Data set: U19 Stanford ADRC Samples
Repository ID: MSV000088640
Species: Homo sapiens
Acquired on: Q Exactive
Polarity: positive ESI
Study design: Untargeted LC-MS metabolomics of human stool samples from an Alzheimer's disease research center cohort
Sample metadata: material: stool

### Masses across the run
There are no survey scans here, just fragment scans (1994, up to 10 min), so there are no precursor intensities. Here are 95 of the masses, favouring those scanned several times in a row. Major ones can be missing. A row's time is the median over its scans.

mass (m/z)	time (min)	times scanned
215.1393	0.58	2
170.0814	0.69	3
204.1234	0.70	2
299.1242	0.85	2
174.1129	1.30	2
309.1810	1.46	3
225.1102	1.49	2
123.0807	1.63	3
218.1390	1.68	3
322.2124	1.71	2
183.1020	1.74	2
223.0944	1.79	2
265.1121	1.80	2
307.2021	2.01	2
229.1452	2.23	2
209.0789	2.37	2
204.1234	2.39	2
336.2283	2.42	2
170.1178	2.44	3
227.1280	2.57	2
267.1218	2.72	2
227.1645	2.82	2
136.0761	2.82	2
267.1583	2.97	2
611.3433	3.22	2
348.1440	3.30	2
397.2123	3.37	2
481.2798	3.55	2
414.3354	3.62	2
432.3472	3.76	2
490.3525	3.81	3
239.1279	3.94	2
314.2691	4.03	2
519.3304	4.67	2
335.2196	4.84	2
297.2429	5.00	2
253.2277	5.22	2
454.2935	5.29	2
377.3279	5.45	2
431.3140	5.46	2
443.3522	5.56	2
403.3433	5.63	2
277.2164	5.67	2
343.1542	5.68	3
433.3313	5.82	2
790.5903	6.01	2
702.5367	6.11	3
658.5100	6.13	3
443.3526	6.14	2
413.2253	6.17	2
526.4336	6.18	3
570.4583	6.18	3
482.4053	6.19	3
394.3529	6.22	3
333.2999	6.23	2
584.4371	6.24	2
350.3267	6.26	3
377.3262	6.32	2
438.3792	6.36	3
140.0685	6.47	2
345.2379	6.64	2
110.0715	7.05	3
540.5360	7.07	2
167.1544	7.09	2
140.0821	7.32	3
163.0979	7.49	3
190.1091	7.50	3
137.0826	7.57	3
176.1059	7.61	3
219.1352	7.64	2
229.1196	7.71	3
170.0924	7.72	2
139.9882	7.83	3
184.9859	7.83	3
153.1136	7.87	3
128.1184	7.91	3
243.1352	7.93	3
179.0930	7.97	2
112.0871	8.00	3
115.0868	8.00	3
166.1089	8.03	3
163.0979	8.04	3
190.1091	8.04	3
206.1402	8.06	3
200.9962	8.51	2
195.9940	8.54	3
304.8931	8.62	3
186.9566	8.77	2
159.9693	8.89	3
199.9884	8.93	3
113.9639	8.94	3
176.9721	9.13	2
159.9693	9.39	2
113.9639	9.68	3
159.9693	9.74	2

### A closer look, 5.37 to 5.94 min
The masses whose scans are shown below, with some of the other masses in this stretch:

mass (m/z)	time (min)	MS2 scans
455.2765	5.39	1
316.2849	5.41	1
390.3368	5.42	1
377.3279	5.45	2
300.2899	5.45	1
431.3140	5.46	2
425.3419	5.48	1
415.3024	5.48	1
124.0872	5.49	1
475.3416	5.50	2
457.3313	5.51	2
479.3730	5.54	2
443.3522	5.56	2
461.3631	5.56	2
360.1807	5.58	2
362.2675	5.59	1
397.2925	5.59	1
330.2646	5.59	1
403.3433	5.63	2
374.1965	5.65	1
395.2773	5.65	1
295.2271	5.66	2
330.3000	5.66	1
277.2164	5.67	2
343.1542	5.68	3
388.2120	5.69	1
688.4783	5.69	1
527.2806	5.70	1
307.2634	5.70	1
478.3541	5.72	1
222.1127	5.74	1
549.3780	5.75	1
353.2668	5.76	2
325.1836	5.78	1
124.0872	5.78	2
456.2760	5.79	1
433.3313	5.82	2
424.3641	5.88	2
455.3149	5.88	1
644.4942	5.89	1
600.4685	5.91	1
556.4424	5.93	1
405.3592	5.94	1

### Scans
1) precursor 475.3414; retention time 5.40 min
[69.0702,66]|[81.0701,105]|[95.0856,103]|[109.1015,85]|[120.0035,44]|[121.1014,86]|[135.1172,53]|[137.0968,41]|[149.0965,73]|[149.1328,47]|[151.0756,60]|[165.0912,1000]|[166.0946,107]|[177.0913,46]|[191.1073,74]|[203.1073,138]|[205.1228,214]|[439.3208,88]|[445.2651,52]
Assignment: The ion is C29H47O5+. (p = 0.99). Likely class: Prenol lipids.
Peak formulas, by exact mass: 439.3208: C29H43O3+; 205.1228: C13H17O2+; 203.1073: C13H15O2+; 191.1073: C12H15O2+; 177.0913: C11H13O2+; 165.0912: C10H13O2+; 151.0756: C9H11O2+; 149.1328: C11H17+; 149.0965: C10H13O+; 137.0968: C9H13O+; 135.1172: C10H15+; 121.1014: C9H13+; 109.1015: C8H13+; 95.0856: C7H11+; 81.0701: C6H9+; 69.0702: C5H9+

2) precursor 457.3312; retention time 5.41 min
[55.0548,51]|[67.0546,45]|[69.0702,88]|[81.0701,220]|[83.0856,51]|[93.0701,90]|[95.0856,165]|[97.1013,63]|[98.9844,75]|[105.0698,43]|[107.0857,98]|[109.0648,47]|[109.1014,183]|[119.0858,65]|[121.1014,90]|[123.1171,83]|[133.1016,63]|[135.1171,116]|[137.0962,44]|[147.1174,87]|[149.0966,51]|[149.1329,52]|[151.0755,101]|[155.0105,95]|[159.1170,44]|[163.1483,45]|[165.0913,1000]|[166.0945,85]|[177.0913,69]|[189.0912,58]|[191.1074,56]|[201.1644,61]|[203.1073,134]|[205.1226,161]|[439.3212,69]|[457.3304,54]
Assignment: The ion is C29H45O4+. (p = 1.00). Likely class: Prenol lipids.
Peak formulas, by exact mass: 457.3304: C29H45O4+ precursor; 439.3212: C29H43O3+; 205.1226: C13H17O2+; 203.1073: C13H15O2+; 201.1644: C15H21+; 191.1074: C12H15O2+; 189.0912: C12H13O2+; 177.0913: C11H13O2+; 165.0913: C10H13O2+; 163.1483: C12H19+; 159.1170: C12H15+; 151.0755: C9H11O2+; 149.1329: C11H17+; 149.0966: C10H13O+; 147.1174: C11H15+; 137.0962: C9H13O+; 135.1171: C10H15+; 133.1016: C10H13+; 123.1171: C9H15+; 121.1014: C9H13+; 119.0858: C9H11+; 109.1014: C8H13+; 109.0648: C7H9O+; 107.0857: C8H11+; 105.0698: C8H9+; 97.1013: C7H13+; 95.0856: C7H11+; 93.0701: C7H9+; 83.0856: C6H11+; 81.0701: C6H9+; 69.0702: C5H9+; 67.0546: C5H7+; 55.0548: C4H7+

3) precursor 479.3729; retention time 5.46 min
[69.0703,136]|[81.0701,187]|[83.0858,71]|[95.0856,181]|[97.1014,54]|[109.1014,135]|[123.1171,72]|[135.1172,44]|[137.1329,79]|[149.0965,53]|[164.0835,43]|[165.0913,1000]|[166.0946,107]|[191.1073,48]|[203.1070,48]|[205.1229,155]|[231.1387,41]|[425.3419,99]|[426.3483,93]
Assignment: Likely formula C29H50O5 ([M+H]+, ion C29H51O5+). (p = 0.96). Likely class: Prenol lipids.
Peak formulas, by exact mass: 425.3419: C29H45O2+; 231.1387: C15H19O2+; 205.1229: C13H17O2+; 203.1070: C13H15O2+; 191.1073: C12H15O2+; 165.0913: C10H13O2+; 149.0965: C10H13O+; 137.1329: C10H17+; 135.1172: C10H15+; 123.1171: C9H15+; 109.1014: C8H13+; 97.1014: C7H13+; 95.0856: C7H11+; 83.0858: C6H11+; 81.0701: C6H9+; 69.0703: C5H9+

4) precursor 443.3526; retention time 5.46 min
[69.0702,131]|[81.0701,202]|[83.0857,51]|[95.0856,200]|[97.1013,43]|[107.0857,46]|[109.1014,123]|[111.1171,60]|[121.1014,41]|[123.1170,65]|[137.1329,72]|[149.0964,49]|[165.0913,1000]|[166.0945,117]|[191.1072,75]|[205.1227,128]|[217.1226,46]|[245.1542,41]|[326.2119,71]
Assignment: The ion is C29H47O3+. (p = 1.00). Likely class: Prenol lipids.
Peak formulas, by exact mass: 245.1542: C16H21O2+; 217.1226: C14H17O2+; 205.1227: C13H17O2+; 191.1072: C12H15O2+; 165.0913: C10H13O2+; 149.0964: C10H13O+; 137.1329: C10H17+; 123.1170: C9H15+; 121.1014: C9H13+; 111.1171: C8H15+; 109.1014: C8H13+; 107.0857: C8H11+; 97.1013: C7H13+; 95.0856: C7H11+; 83.0857: C6H11+; 81.0701: C6H9+; 69.0702: C5H9+
Candidates, with the chance of each: 13'-carboxy-alpha-tocopherol, Cc1c(C)c2c(c(C)c1O)CCC(C)(CCCC(C)CCCC(C)CCCC(C)C(=O)O)O2 as [M+H-H2O]+, p=0.14; CC(C)=CCCC(C)=CCCC(C)=CCCC(C)(O)CCc1c(C)c(O)c(C)c(C)c1O as [M+H]+, p=0.13; something else, p=0.73

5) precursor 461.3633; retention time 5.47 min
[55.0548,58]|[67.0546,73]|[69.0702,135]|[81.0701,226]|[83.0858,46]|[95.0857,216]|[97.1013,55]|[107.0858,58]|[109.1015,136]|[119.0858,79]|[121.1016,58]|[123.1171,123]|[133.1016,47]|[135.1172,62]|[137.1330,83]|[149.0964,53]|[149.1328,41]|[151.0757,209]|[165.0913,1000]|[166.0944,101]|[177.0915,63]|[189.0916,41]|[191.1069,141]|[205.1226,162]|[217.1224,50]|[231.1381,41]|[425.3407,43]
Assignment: The ion is C29H49O4+. (p = 1.00). Likely class: Prenol lipids.
Peak formulas, by exact mass: 425.3407: C29H45O2+; 231.1381: C15H19O2+; 217.1224: C14H17O2+; 205.1226: C13H17O2+; 191.1069: C12H15O2+; 189.0916: C12H13O2+; 177.0915: C11H13O2+; 165.0913: C10H13O2+; 151.0757: C9H11O2+; 149.1328: C11H17+; 149.0964: C10H13O+; 137.1330: C10H17+; 135.1172: C10H15+; 133.1016: C10H13+; 123.1171: C9H15+; 121.1016: C9H13+; 119.0858: C9H11+; 109.1015: C8H13+; 107.0858: C8H11+; 97.1013: C7H13+; 95.0857: C7H11+; 83.0858: C6H11+; 81.0701: C6H9+; 69.0702: C5H9+; 67.0546: C5H7+; 55.0548: C4H7+

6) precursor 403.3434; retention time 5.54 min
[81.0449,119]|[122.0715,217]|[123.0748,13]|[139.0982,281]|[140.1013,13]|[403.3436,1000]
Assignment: Tentative composition C24H43N4O+. (p = 0.74).
Peak formulas, by exact mass: 403.3436: C24H43N4O+ precursor; 139.0982: C6H11N4+; 122.0715: C6H8N3+; 81.0449: C4H5N2+

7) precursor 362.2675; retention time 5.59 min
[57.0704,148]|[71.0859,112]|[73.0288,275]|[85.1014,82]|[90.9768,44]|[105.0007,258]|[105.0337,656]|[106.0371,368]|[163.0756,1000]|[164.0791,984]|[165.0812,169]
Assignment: Tentative composition C20H37NNaO3+. This ion alone may not settle the call. (p = 0.87).
Peak formulas, by exact mass: 163.0756: C10H11O2+; 105.0337: C7H5O+; 85.1014: C6H13+; 73.0288: C3H5O2+; 71.0859: C5H11+; 57.0704: C4H9+

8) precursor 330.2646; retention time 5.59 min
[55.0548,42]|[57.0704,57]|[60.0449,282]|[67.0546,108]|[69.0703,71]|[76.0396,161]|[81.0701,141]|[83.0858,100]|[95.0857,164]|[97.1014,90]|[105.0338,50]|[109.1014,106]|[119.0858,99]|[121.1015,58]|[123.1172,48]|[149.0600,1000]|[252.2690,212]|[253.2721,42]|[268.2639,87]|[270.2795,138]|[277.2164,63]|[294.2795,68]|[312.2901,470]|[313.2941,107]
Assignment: The ion is C18H36NO4+. (p = 0.90).
Peak formulas, by exact mass: 277.2164: C18H29O2+; 268.2639: C17H34NO+; 252.2690: C17H34N+; 149.0600: C9H9O2+; 123.1172: C9H15+; 121.1015: C9H13+; 119.0858: C9H11+; 109.1014: C8H13+; 105.0338: C7H5O+; 97.1014: C7H13+; 95.0857: C7H11+; 83.0858: C6H11+; 81.0701: C6H9+; 69.0703: C5H9+; 67.0546: C5H7+; 57.0704: C4H9+; 55.0548: C4H7+

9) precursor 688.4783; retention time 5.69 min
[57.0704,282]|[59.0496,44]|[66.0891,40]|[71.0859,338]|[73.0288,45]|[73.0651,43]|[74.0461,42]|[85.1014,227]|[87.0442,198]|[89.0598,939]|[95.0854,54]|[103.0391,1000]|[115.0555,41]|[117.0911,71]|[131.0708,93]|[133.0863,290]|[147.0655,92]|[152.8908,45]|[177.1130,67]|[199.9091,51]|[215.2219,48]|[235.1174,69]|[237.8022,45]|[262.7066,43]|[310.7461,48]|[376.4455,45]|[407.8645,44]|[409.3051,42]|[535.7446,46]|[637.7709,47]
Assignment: Tentative formulas, best first: C40H66NO8+, score 0.73. The first would be C40H65NO8 as [M+H]+. Assuming C40H66NO8+: fragment formulas: 235.1174 C10H19O6+, 147.0655 C6H11O4+, 131.0708 C6H11O3+, 117.0911 C6H13O2+, 103.0391 C4H7O3+, 95.0854 C7H11+, 87.0442 C4H7O2+, 85.1014 C6H13+, 73.0651 C4H9O+, 73.0288 C3H5O2+, 71.0859 C5H11+, 59.0496 C3H7O+, 57.0704 C4H9+. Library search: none.

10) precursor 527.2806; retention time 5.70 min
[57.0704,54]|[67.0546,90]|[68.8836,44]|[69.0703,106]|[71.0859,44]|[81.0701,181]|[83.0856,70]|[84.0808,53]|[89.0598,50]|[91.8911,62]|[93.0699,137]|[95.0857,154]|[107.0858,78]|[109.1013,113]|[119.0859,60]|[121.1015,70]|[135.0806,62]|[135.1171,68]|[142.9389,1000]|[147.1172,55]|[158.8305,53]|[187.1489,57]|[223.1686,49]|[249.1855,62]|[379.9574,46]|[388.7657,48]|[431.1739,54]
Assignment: By mass alone: 147.1172 C11H15+, 135.1171 C10H15+, 135.0806 C9H11O+, 121.1015 C9H13+, 119.0859 C9H11+, 109.1013 C8H13+, 107.0858 C8H11+, 95.0857 C7H11+, 93.0699 C7H9+, 89.0598 C4H9O2+, 84.0808 C5H10N+, 83.0856 C6H11+, 81.0701 C6H9+, 69.0703 C5H9+, 67.0546 C5H7+, 57.0704 C4H9+. Formula: undetermined. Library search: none.

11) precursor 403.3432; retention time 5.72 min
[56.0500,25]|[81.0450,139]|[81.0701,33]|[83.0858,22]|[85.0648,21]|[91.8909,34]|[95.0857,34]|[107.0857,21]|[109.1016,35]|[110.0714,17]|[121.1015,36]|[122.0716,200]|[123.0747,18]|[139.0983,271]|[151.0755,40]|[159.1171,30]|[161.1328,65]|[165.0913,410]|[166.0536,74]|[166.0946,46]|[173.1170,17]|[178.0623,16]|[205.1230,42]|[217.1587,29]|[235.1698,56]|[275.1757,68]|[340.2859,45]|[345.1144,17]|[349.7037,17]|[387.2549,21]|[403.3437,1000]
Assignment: Tentative composition C24H43N4O+. A better scan would help confirm this.

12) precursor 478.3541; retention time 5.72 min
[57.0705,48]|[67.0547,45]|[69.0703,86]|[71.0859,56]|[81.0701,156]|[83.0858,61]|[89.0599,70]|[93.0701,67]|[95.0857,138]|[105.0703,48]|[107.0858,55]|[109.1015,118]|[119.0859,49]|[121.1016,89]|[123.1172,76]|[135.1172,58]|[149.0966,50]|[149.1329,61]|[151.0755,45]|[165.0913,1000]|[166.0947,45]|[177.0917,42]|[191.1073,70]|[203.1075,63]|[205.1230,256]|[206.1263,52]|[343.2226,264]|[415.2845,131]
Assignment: Likely formula C28H44O5 ([M+NH4]+, ion C28H48NO5+). (p = 0.80).
Peak formulas, by exact mass: 415.2845: C26H39O4+; 205.1230: C13H17O2+; 203.1075: C13H15O2+; 191.1073: C12H15O2+; 177.0917: C11H13O2+; 165.0913: C10H13O2+; 151.0755: C9H11O2+; 149.1329: C11H17+; 149.0966: C10H13O+; 135.1172: C10H15+; 123.1172: C9H15+; 121.1016: C9H13+; 119.0859: C9H11+; 109.1015: C8H13+; 107.0858: C8H11+; 105.0703: C8H9+; 95.0857: C7H11+; 93.0701: C7H9+; 83.0858: C6H11+; 81.0701: C6H9+; 71.0859: C5H11+; 69.0703: C5H9+; 67.0547: C5H7+; 57.0705: C4H9+

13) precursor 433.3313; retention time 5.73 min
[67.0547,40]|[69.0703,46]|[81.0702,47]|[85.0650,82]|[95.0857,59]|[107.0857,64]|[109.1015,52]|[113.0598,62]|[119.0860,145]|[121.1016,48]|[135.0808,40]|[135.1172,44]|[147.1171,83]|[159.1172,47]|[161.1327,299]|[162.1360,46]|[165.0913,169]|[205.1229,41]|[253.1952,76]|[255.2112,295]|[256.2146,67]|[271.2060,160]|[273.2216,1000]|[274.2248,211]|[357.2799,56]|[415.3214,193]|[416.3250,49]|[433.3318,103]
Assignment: Likely formula C27H44O4 ([M+H]+, ion C27H45O4+). (p = 0.93).
Peak formulas, by exact mass: 433.3318: C27H45O4+ precursor; 415.3214: C27H43O3+; 357.2799: C24H37O2+; 273.2216: C19H29O+; 271.2060: C19H27O+; 255.2112: C19H27+; 205.1229: C13H17O2+; 165.0913: C10H13O2+; 161.1327: C12H17+; 159.1172: C12H15+; 147.1171: C11H15+; 135.1172: C10H15+; 135.0808: C9H11O+; 121.1016: C9H13+; 119.0860: C9H11+; 113.0598: C6H9O2+; 109.1015: C8H13+; 107.0857: C8H11+; 95.0857: C7H11+; 85.0650: C5H9O+; 81.0702: C6H9+; 69.0703: C5H9+; 67.0547: C5H7+

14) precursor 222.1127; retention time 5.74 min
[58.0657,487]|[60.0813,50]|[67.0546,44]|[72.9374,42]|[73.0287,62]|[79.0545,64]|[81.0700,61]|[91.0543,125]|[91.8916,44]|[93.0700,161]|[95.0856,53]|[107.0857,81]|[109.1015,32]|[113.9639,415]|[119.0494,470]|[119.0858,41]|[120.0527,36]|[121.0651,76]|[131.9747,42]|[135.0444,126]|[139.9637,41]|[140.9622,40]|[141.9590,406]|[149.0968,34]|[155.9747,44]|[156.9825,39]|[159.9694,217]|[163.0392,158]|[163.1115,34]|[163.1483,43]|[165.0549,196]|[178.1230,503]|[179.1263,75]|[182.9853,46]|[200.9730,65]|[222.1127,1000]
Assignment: The ion is C12H16NO3+. (p = 1.00).
Peak formulas, by exact mass: 222.1127: C12H16NO3+ precursor; 178.1230: C11H16NO+; 165.0549: C9H9O3+; 163.1115: C11H15O+; 163.0392: C9H7O3+; 149.0968: C10H13O+; 135.0444: C8H7O2+; 121.0651: C8H9O+; 119.0858: C9H11+; 119.0494: C8H7O+; 109.1015: C8H13+; 107.0857: C8H11+; 95.0856: C7H11+; 93.0700: C7H9+; 91.0543: C7H7+; 81.0700: C6H9+; 79.0545: C6H7+; 73.0287: C3H5O2+; 67.0546: C5H7+; 60.0813: C3H10N+; 58.0657: C3H8N+

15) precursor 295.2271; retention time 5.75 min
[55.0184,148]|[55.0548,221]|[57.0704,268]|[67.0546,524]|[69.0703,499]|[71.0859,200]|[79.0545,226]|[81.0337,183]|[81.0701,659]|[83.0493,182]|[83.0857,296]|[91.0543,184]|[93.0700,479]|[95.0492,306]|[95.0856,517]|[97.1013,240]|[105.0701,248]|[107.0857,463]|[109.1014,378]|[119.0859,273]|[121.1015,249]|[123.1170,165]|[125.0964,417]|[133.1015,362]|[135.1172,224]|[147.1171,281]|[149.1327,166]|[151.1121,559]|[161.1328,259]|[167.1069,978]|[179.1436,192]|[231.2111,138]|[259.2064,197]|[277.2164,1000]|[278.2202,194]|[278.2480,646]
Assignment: Likely formula C18H30O3 ([M+H]+, ion C18H31O3+). (p = 0.87). Likely class: Fatty Acyls.
Peak formulas, by exact mass: 277.2164: C18H29O2+; 259.2064: C18H27O+; 231.2111: C17H27+; 179.1436: C12H19O+; 167.1069: C10H15O2+; 161.1328: C12H17+; 151.1121: C10H15O+; 149.1327: C11H17+; 147.1171: C11H15+; 135.1172: C10H15+; 133.1015: C10H13+; 125.0964: C8H13O+; 123.1170: C9H15+; 121.1015: C9H13+; 119.0859: C9H11+; 109.1014: C8H13+; 107.0857: C8H11+; 105.0701: C8H9+; 97.1013: C7H13+; 95.0856: C7H11+; 95.0492: C6H7O+; 93.0700: C7H9+; 91.0543: C7H7+; 83.0857: C6H11+; 83.0493: C5H7O+; 81.0701: C6H9+; 81.0337: C5H5O+; 79.0545: C6H7+; 71.0859: C5H11+; 69.0703: C5H9+; 67.0546: C5H7+; 57.0704: C4H9+; 55.0548: C4H7+; 55.0184: C3H3O+

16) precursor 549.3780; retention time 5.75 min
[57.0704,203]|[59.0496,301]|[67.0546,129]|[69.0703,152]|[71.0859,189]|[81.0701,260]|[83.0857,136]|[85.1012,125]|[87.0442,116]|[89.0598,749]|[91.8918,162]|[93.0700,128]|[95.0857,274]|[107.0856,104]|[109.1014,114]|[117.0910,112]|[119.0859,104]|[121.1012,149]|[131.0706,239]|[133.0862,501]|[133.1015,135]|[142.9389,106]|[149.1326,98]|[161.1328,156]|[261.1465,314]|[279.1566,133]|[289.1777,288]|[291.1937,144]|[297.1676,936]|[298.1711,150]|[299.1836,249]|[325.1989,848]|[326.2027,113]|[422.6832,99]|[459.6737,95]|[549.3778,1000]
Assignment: By mass alone: 161.1328 C12H17+, 149.1326 C11H17+, 133.1015 C10H13+, 133.0862 C6H13O3+, 131.0706 C6H11O3+, 121.1012 C9H13+, 119.0859 C9H11+, 117.0910 C6H13O2+, 109.1014 C8H13+, 107.0856 C8H11+, 95.0857 C7H11+, 93.0700 C7H9+, 89.0598 C4H9O2+, 87.0442 C4H7O2+, 85.1012 C6H13+, 83.0857 C6H11+, 81.0701 C6H9+, 71.0859 C5H11+, 69.0703 C5H9+, 67.0546 C5H7+, 59.0496 C3H7O+, 57.0704 C4H9+. Possible markers: 133.0862 (polyethylene glycol unit), 89.0598 (polyethylene glycol unit). Formula: undetermined. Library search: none.

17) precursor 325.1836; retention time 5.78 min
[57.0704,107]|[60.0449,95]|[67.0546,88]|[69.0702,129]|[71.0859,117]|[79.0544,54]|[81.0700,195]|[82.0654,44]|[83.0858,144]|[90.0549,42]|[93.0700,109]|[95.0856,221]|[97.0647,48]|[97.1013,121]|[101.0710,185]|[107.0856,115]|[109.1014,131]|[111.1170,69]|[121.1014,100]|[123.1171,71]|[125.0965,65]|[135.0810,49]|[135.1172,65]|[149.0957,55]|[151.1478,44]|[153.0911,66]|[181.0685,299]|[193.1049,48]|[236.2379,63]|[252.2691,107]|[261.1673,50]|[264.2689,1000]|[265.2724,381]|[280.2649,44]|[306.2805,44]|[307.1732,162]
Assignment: Tentative composition C18H29O3S+. (p = 0.59).
Peak formulas, by exact mass: 307.1732: C18H27O2S+; 261.1673: C17H25S+; 193.1049: C12H17S+; 181.0685: C10H13OS+; 153.0911: C9H13O2+; 151.1478: C11H19+; 149.0957: C10H13O+; 135.1172: C10H15+; 135.0810: C9H11O+; 125.0965: C8H13O+; 123.1171: C9H15+; 121.1014: C9H13+; 111.1170: C8H15+; 109.1014: C8H13+; 107.0856: C8H11+; 97.1013: C7H13+; 97.0647: C6H9O+; 95.0856: C7H11+; 93.0700: C7H9+; 83.0858: C6H11+; 81.0700: C6H9+; 79.0544: C6H7+; 71.0859: C5H11+; 69.0702: C5H9+; 67.0546: C5H7+; 57.0704: C4H9+

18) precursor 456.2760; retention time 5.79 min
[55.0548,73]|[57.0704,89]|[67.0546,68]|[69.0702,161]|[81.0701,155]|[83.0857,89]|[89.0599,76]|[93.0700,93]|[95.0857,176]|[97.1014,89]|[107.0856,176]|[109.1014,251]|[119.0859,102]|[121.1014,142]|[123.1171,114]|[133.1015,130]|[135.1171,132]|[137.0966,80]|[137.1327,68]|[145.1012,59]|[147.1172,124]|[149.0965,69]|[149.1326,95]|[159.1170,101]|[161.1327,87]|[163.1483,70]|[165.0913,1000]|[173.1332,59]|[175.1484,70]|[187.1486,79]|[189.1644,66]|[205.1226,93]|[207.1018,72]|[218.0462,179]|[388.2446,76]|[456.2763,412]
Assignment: Tentative composition C22H43NNaO5S+. This ion alone may not settle the call. (p = 0.78).
Peak formulas, by exact mass: 456.2763: C22H43NNaO5S+ precursor; 207.1018: C12H15O3+; 205.1226: C13H17O2+; 189.1644: C14H21+; 187.1486: C14H19+; 175.1484: C13H19+; 173.1332: C13H17+; 165.0913: C10H13O2+; 163.1483: C12H19+; 161.1327: C12H17+; 159.1170: C12H15+; 149.1326: C11H17+; 149.0965: C10H13O+; 147.1172: C11H15+; 145.1012: C11H13+; 137.1327: C10H17+; 137.0966: C9H13O+; 135.1171: C10H15+; 133.1015: C10H13+; 123.1171: C9H15+; 121.1014: C9H13+; 119.0859: C9H11+; 109.1014: C8H13+; 107.0856: C8H11+; 97.1014: C7H13+; 95.0857: C7H11+; 93.0700: C7H9+; 83.0857: C6H11+; 81.0701: C6H9+; 69.0702: C5H9+; 67.0546: C5H7+; 57.0704: C4H9+; 55.0548: C4H7+

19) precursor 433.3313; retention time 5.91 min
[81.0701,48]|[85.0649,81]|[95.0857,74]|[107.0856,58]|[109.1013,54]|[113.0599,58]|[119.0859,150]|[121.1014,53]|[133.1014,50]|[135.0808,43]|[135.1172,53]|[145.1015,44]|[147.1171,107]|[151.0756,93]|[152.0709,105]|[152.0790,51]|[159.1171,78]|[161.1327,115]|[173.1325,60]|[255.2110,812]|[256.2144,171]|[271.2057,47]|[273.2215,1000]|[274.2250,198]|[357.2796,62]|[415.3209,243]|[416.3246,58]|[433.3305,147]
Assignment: Likely formula C27H44O4 ([M+H]+, ion C27H45O4+). (p = 0.95).
Peak formulas, by exact mass: 433.3305: C27H45O4+ precursor; 415.3209: C27H43O3+; 357.2796: C24H37O2+; 273.2215: C19H29O+; 271.2057: C19H27O+; 255.2110: C19H27+; 173.1325: C13H17+; 161.1327: C12H17+; 159.1171: C12H15+; 151.0756: C9H11O2+; 147.1171: C11H15+; 145.1015: C11H13+; 135.1172: C10H15+; 135.0808: C9H11O+; 133.1014: C10H13+; 121.1014: C9H13+; 119.0859: C9H11+; 113.0599: C6H9O2+; 109.1013: C8H13+; 107.0856: C8H11+; 95.0857: C7H11+; 85.0649: C5H9O+; 81.0701: C6H9+

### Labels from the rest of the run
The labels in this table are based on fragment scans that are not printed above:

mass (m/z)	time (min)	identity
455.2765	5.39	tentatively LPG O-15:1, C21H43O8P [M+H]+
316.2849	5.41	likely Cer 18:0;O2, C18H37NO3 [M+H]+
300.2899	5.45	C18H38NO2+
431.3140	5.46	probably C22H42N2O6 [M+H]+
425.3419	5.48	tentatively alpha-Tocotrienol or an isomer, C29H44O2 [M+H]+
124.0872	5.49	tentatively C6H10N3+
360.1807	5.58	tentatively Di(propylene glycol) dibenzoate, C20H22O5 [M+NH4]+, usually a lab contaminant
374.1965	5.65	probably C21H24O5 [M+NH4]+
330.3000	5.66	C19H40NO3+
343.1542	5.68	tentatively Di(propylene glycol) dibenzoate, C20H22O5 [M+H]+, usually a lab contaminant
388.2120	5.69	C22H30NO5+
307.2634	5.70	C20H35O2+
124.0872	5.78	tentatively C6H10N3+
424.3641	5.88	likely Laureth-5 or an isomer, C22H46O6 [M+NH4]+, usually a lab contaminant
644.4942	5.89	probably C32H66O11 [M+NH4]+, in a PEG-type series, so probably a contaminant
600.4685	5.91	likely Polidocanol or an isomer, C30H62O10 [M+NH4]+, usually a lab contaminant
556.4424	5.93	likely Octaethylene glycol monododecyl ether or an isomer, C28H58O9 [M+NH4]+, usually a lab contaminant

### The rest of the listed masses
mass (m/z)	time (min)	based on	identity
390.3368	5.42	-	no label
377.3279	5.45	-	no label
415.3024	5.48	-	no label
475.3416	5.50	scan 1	C29H47O5+
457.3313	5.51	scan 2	C29H45O4+
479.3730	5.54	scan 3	probably C29H50O5 [M+H]+
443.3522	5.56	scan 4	C29H47O3+
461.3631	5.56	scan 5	C29H49O4+
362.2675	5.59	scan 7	tentatively C20H37NNaO3+
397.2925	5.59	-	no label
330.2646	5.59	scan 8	C18H36NO4+
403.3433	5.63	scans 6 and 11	tentatively C24H43N4O+
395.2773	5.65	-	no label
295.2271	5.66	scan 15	probably C18H30O3 [M+H]+
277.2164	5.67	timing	probably [M+H-H2O]+ of the molecule that gives 295.2271 (C18H30O3)
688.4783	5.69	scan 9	no label
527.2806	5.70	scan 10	no label
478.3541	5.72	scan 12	probably C28H44O5 [M+NH4]+
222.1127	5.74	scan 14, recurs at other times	C12H16NO3+ (perhaps background, or a peak's tail)
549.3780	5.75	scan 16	no label
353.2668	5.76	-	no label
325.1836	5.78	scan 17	tentatively C18H29O3S+
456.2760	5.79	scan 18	tentatively C22H43NNaO5S+
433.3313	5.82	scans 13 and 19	probably C27H44O4 [M+H]+
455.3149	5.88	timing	probably [M+Na]+ of the molecule that gives 433.3313 (C27H44O4)
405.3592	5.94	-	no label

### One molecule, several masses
- At 5.66 min, 2 masses probably come from one molecule, C18H30O3: 295.2271 [M+H]+ and 277.2164 [M+H-H2O]+.
- At 5.82 min, 2 masses probably come from one molecule, C27H44O4: 433.3313 [M+H]+ and 455.3149 [M+Na]+.